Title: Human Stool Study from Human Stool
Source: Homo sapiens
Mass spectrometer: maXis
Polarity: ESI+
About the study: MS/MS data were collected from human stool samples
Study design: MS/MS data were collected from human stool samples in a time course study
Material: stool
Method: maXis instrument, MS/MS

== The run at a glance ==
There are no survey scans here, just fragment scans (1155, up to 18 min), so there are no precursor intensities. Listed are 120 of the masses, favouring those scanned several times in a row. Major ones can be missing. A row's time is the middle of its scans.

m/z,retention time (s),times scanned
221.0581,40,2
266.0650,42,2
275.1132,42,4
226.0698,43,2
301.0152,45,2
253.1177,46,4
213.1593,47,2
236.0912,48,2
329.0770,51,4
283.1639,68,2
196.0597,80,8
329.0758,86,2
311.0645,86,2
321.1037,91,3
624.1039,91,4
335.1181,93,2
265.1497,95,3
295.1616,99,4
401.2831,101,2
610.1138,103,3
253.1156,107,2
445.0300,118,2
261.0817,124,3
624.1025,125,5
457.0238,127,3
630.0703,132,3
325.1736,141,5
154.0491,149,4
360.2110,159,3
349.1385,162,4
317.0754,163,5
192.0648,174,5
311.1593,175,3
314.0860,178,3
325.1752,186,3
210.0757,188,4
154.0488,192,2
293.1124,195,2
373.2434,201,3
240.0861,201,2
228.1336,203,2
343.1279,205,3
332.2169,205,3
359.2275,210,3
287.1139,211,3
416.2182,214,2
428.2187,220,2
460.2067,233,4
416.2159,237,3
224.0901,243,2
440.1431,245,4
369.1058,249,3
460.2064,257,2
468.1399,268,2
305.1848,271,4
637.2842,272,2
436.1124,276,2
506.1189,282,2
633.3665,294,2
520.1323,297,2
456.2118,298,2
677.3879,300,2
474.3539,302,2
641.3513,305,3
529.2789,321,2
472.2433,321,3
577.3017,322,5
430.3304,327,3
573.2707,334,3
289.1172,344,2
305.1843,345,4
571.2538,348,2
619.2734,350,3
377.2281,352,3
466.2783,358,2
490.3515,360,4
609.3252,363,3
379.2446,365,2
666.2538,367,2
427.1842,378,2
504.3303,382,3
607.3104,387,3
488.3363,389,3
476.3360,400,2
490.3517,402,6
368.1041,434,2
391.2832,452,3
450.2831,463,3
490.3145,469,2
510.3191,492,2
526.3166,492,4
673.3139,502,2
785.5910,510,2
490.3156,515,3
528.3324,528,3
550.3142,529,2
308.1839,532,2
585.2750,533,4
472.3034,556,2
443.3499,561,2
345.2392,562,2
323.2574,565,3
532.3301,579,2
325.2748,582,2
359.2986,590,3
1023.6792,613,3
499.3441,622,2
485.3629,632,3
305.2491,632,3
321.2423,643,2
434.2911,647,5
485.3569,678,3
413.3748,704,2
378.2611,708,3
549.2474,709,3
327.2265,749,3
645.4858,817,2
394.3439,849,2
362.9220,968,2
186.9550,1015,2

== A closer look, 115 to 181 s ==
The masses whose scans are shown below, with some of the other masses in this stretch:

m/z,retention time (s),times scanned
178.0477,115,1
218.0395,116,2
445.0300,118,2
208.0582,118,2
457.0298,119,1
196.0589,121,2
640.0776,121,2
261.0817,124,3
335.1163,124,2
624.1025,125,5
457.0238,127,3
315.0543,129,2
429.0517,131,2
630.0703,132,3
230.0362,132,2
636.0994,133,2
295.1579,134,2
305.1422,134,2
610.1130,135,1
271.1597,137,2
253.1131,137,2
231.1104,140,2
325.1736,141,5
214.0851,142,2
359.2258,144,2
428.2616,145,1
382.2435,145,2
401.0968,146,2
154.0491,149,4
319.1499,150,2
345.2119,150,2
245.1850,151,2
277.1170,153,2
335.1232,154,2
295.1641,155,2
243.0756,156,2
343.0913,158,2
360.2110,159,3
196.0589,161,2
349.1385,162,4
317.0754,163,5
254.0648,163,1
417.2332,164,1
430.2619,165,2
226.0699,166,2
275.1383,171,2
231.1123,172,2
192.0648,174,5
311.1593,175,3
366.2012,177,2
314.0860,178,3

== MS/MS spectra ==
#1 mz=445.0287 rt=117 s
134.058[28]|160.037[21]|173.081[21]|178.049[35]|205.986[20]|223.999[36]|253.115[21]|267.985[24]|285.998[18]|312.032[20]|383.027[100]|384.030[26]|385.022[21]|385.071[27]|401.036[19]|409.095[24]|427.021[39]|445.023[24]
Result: Mass differences fit CO2 to 401.036. Candidate ion formulas, none certain: C14H15N4O9P2+ 0.10. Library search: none.

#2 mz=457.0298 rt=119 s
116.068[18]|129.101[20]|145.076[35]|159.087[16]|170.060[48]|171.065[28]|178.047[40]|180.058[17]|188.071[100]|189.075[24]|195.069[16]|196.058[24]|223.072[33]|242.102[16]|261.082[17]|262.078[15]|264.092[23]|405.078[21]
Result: No formula scored well. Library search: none.

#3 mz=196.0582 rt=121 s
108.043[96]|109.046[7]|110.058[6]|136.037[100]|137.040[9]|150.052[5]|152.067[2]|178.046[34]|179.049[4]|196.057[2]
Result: Composition C9H10NO4+; not identified further. This scan alone may not settle the call.

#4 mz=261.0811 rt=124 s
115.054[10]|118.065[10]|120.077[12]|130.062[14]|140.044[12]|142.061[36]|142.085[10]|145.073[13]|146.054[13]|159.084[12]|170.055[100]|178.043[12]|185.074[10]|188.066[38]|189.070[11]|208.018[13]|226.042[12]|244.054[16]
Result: Tentative composition C11H14N2NaO4+. This scan alone may not settle the call.
Peak assignments: 115.054: C9H7+ loss of C2H7N2NaO4 | 118.065: C8H8N+ loss of C3H6NNaO4 | 120.077: C6H11NNa+ loss of C5H3NO4 | 130.062: C7H9NNa+ loss of C4H5NO4 | 142.061: C8H9NNa+ loss of C3H5NO4 | 142.085: C7H12NO2+ loss of C4H2NNaO2 | 145.073: C7H10N2Na+ loss of C4H4O4 | 170.055: C9H9NNaO+ loss of C2H5NO3 | 188.066: C9H11NNaO2+ loss of C2H3NO2 | 244.054: C11H11NNaO4+ loss of NH3

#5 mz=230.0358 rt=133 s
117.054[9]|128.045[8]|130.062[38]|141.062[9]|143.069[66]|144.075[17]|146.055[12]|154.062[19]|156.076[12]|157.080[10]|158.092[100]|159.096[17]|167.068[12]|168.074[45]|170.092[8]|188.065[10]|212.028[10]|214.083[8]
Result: No formula scored well. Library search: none.

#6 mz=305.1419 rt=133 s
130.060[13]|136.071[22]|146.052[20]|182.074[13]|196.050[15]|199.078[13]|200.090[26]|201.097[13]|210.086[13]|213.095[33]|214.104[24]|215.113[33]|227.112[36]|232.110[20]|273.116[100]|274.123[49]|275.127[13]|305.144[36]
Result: Mass differences fit CH4O to 273.116. No formula scored well. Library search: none.

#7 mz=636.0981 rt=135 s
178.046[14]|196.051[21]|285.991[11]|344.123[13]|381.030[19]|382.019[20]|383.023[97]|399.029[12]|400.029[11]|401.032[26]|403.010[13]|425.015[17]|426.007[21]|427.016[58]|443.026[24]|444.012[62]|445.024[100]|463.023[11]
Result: Candidate ion formulas, none certain: C30H22NO15+ 0.17. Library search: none.

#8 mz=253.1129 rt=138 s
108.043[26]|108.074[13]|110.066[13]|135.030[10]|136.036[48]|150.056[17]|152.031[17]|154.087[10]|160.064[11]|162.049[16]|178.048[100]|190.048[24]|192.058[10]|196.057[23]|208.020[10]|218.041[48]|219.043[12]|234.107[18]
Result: Mass differences fit C3H9NO2 to 162.049. No formula scored well. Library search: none.

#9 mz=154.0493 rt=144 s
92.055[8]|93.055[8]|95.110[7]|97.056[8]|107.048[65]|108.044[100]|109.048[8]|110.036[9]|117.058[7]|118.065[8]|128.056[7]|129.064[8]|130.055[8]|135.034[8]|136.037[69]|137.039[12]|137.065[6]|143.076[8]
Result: Composition C7H8NO3+; not identified further. This scan alone may not settle the call.

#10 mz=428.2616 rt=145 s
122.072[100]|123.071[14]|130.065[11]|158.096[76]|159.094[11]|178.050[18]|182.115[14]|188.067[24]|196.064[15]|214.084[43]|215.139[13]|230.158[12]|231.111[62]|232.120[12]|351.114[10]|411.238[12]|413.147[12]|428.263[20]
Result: Fragments with one fitting formula: 158.096 C11H12N+, 130.065 C9H8N+. No formula scored well. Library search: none.

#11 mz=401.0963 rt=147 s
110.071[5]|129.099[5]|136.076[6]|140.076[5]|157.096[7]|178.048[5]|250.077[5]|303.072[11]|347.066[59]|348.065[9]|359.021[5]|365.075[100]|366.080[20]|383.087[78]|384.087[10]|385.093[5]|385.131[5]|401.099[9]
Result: Ion C19H17N2O8+, likely [M+H]+ of C19H16N2O8; structure open.
Peak assignments: 136.076: C8H10NO+ | 178.048: C9H8NO3+ | 347.066: C19H11N2O5+ loss of 3 H2O | 365.075: C19H13N2O6+ loss of 2 H2O | 383.087: C19H15N2O7+ loss of H2O | 401.099: C19H17N2O8+ (precursor)

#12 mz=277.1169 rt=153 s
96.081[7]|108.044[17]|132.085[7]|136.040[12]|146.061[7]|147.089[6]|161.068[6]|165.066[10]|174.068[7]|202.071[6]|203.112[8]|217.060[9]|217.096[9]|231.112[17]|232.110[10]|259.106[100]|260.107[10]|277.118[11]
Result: Ion C14H17N2O4+, likely [M+H]+ of C14H16N2O4; structure open.
Peak assignments: 96.081: C6H10N+ loss of C8H7NO4 | 108.044: C6H6NO+ loss of C8H11NO3 | 136.040: C7H6NO2+ loss of C7H11NO2 | 147.089: C9H11N2+ loss of C5H6O4 | 165.066: C8H9N2O2+ loss of C6H8O2 | 217.060: C11H9N2O3+ loss of C3H8O | 217.096: C12H13N2O2+ loss of C2H4O2 | 231.112: C13H15N2O2+ loss of CH2O2 | 259.106: C14H15N2O3+ loss of H2O | 277.118: C14H17N2O4+ (precursor)

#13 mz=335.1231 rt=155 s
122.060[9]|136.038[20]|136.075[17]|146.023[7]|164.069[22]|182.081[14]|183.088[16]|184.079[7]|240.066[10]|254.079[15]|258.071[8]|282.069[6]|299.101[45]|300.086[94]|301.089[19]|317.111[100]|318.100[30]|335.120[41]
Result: Composition C16H19N2O6+; not identified further.
Peak assignments: 122.060: C7H8NO+ | 136.038: C7H6NO2+ loss of C9H13NO4 | 136.075: C8H10NO+ loss of C8H9NO5 | 164.069: C9H10NO2+ loss of C7H9NO4 | 182.081: C9H12NO3+ loss of C7H7NO3 | 240.066: C14H10NO3+ | 254.079: C15H12NO3+ | 299.101: C16H15N2O4+ loss of 2 H2O | 300.086: C16H14NO5+ loss of H2O + NH3 | 317.111: C16H17N2O5+ loss of H2O | 335.120: C16H19N2O6+ (precursor)

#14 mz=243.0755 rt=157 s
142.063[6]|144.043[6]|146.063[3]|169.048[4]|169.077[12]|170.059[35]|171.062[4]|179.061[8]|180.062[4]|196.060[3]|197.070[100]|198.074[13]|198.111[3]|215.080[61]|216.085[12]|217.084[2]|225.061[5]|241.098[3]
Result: Ion C13H11N2O3+, likely [M+H]+ of C13H10N2O3; structure open.
Possible structures for C13H10N2O3 [M+H]+ (probability): 0.08 Cc1nc(C(=O)O)cc2c1[nH]c1ccc(O)cc12 (in silico) | 0.04 5-(6-hydroxy-1H-indol-3-yl)-1H-pyrrole-2-carboxylic acid, O=C(O)c1ccc(-c2c[nH]c3cc(O)ccc23)[nH]1 | 0.03 Cc1nc(C(=O)O)cc2c1[nH]c1cc(O)ccc12 (in silico) | 0.03 5-(4-hydroxy-1H-indol-3-yl)-1H-pyrrole-2-carboxylic acid, O=C(O)c1ccc(-c2c[nH]c3cccc(O)c23)[nH]1 | 0.82 none of these
Peak assignments: 142.063: C10H8N+ loss of C3H3NO3 | 144.043: C9H6NO+ loss of C4H5NO2 | 170.059: C11H8NO+ loss of C2H3NO2 | 197.070: C12H9N2O+ loss of CH2O2 | 215.080: C12H11N2O2+ loss of CO

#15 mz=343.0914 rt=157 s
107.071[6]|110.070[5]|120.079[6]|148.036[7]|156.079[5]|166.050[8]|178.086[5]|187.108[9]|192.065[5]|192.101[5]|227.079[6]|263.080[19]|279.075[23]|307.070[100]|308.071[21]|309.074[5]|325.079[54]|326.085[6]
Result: Ion C17H15N2O6+, likely [M+H]+ of C17H14N2O6; structure open.
Peak assignments: 120.079: C8H10N+ | 156.079: C11H10N+ loss of C6H5NO6 | 166.050: C8H8NO3+ loss of C9H7NO3 | 192.065: C10H10NO3+ loss of C7H5NO3 | 227.079: C13H11N2O2+ loss of C4H4O4 | 263.080: C16H11N2O2+ loss of CH4O4 | 279.075: C16H11N2O3+ loss of CH2O2 + H2O | 307.070: C17H11N2O4+ loss of 2 H2O | 325.079: C17H13N2O5+ loss of H2O

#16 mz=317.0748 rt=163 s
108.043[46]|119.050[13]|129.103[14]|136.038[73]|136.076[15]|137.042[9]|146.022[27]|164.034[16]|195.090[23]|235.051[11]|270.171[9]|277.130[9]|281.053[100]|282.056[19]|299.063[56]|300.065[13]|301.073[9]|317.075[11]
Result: Mass differences fit H2O to 299.063, 2 H2O to 281.053. Candidate ion formulas, none certain: C15H13N2O6+ 0.76; C16H14FN2O2S+ 0.23. If right, neutral C15H12N2O6, [M+H]+. Assuming C15H13N2O6+: assigned product ions: 299.063 C15H11N2O5+, 281.053 C15H9N2O4+, 195.090 C13H11N2+, 164.034 C8H6NO3+, 136.038 C7H6NO2+, 108.043 C6H6NO+. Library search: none.

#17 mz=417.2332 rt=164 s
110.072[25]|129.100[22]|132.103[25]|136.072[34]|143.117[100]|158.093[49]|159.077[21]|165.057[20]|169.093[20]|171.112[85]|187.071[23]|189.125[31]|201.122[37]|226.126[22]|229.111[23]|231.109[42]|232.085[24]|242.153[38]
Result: Fragments with one fitting formula: 132.103 C6H14NO2+. No formula scored well. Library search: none.

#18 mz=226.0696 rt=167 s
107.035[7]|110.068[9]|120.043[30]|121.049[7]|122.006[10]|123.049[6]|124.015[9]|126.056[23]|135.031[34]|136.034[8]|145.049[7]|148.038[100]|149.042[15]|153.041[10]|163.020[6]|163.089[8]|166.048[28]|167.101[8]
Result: Ion C10H12NO5+, likely [M+H]+ of C10H11NO5; structure open.
Peak assignments: 107.035: C3H7O4+ loss of C7H5NO | 120.043: C7H6NO+ loss of C3H6O4 | 122.006: C2H4NO5+ loss of C8H8 | 145.049: C6H9O4+ loss of C4H3NO | 148.038: C8H6NO2+ loss of C2H6O3 | 166.048: C8H8NO3+ loss of C2H4O2

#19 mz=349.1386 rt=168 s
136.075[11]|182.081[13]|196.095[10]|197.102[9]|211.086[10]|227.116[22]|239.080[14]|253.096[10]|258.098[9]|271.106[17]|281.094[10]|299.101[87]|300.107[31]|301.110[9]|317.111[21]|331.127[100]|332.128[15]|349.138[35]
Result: Ion C17H21N2O6+, likely [M+H]+ of C17H20N2O6; structure open.
Peak assignments: 136.075: C8H10NO+ | 182.081: C9H12NO3+ loss of C8H9NO3 | 196.095: C10H14NO3+ loss of C7H7NO3 | 211.086: C13H11N2O+ loss of C4H10O5 | 227.116: C14H15N2O+ loss of C3H6O5 | 239.080: C14H11N2O2+ | 253.096: C15H13N2O2+ | 271.106: C15H15N2O3+ loss of C2H6O3 | 299.101: C16H15N2O4+ | 317.111: C16H17N2O5+ loss of CH4O | 331.127: C17H19N2O5+ loss of H2O | 349.138: C17H21N2O6+ (precursor)

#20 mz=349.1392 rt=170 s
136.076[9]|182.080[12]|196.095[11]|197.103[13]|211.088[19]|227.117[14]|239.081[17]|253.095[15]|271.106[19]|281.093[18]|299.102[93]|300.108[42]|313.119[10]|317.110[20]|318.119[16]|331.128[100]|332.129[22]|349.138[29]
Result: Ion C17H21N2O6+, likely [M+H]+ of C17H20N2O6; structure open.
Peak assignments: 136.076: C8H10NO+ | 182.080: C9H12NO3+ loss of C8H9NO3 | 196.095: C10H14NO3+ loss of C7H7NO3 | 227.117: C14H15N2O+ loss of C3H6O5 | 239.081: C14H11N2O2+ | 253.095: C15H13N2O2+ | 271.106: C15H15N2O3+ loss of C2H6O3 | 281.093: C16H13N2O3+ | 299.102: C16H15N2O4+ | 313.119: C17H17N2O4+ loss of 2 H2O | 317.110: C16H17N2O5+ loss of CH4O | 331.128: C17H19N2O5+ loss of H2O | 349.138: C17H21N2O6+ (precursor)

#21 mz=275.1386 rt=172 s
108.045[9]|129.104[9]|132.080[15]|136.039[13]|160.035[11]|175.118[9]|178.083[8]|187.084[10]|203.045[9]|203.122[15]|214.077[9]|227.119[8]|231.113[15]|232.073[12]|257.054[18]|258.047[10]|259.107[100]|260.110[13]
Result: Candidate ion formulas, none certain: C15H19N2O3+ 0.22. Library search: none.

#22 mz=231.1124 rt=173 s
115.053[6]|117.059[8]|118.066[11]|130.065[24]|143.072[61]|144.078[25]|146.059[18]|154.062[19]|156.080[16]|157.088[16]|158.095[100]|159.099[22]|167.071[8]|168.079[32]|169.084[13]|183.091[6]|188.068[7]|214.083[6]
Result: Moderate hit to Tetrahydroharman-3-carboxylic acid, CC1NC(C(=O)O)Cc2c1[nH]c1ccccc21; C13H14N2O2 as [M+H]+. The formula is firmer than the structure.
Peak assignments: 115.053: C9H7+ loss of C4H8N2O2 | 118.066: C8H8N+ loss of C5H7NO2 | 130.065: C9H8N+ loss of C4H7NO2 | 146.059: C9H8NO+ loss of C4H7NO | 156.080: C11H10N+ loss of C2H5NO2 | 158.095: C11H12N+ loss of C2H3NO2 | 168.079: C12H10N+ loss of CH5NO2

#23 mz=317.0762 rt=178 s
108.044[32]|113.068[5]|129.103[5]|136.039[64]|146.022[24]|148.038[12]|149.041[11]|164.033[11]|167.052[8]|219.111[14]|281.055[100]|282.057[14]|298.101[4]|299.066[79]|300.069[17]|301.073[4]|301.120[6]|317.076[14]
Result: Ion C15H13N2O6+, likely [M+H]+ of C15H12N2O6; structure open. Class: Benzene and substituted derivatives.
Peak assignments: 108.044: C6H6NO+ | 136.039: C7H6NO2+ loss of C8H7NO4 | 148.038: C8H6NO2+ loss of C7H7NO4 | 164.033: C8H6NO3+ loss of C7H7NO3 | 281.055: C15H9N2O4+ loss of 2 H2O | 299.066: C15H11N2O5+ loss of H2O | 317.076: C15H13N2O6+ (precursor)

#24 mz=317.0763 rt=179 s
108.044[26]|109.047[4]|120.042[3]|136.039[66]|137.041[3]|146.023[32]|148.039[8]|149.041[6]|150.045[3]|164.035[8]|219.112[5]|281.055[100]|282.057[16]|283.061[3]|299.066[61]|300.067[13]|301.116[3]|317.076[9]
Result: Mass differences fit H2O to 299.066, 2 H2O to 281.055. No formula scored well. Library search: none.

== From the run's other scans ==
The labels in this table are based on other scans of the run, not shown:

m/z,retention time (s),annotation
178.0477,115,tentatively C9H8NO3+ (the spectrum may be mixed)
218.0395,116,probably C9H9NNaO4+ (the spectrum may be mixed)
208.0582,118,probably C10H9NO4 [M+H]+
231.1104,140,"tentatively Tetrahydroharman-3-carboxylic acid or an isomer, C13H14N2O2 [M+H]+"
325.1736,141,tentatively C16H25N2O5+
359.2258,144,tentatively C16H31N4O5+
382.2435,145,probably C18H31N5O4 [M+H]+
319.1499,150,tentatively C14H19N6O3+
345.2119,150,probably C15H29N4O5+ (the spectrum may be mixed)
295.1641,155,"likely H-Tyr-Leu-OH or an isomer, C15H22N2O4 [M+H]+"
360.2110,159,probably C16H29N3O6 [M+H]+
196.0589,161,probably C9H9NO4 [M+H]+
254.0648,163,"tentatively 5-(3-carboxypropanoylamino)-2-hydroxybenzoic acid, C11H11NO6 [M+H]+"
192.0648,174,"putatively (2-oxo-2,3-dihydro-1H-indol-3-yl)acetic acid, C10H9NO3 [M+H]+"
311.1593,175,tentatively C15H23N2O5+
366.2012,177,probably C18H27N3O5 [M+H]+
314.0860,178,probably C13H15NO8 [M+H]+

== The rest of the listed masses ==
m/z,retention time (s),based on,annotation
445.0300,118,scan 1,no label
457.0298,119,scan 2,no label
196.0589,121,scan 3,probably C9H10NO4+
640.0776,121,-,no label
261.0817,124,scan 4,tentatively C11H14N2NaO4+
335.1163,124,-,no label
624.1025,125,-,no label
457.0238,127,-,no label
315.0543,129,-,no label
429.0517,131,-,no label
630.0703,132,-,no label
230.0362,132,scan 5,no label
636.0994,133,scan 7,no label
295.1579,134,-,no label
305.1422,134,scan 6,no label
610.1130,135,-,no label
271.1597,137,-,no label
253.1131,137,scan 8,no label
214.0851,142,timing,probably [M+H-NH3]+ of the molecule that gives 231.1104 (tentatively Tetrahydroharman-3-carboxylic acid or an isomer)
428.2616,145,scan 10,no label
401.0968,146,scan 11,probably C19H16N2O8 [M+H]+
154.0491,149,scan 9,probably C7H8NO3+
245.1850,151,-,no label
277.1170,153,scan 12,probably C14H16N2O4 [M+H]+
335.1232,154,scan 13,C16H19N2O6+
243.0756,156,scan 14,probably C13H10N2O3 [M+H]+
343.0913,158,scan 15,probably C17H14N2O6 [M+H]+
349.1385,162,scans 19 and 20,probably C17H20N2O6 [M+H]+
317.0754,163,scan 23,probably C15H12N2O6 [M+H]+
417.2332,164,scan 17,no label
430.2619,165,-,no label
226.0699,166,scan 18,probably C10H11NO5 [M+H]+
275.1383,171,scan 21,no label
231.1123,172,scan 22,"tentatively Tetrahydroharman-3-carboxylic acid or an isomer, C13H14N2O2 [M+H]+"

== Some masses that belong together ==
- At 140 s, 2 masses probably come from one molecule, tentatively Tetrahydroharman-3-carboxylic acid or an isomer (C13H14N2O2): 231.1104 [M+H]+ and 214.0851 [M+H-NH3]+.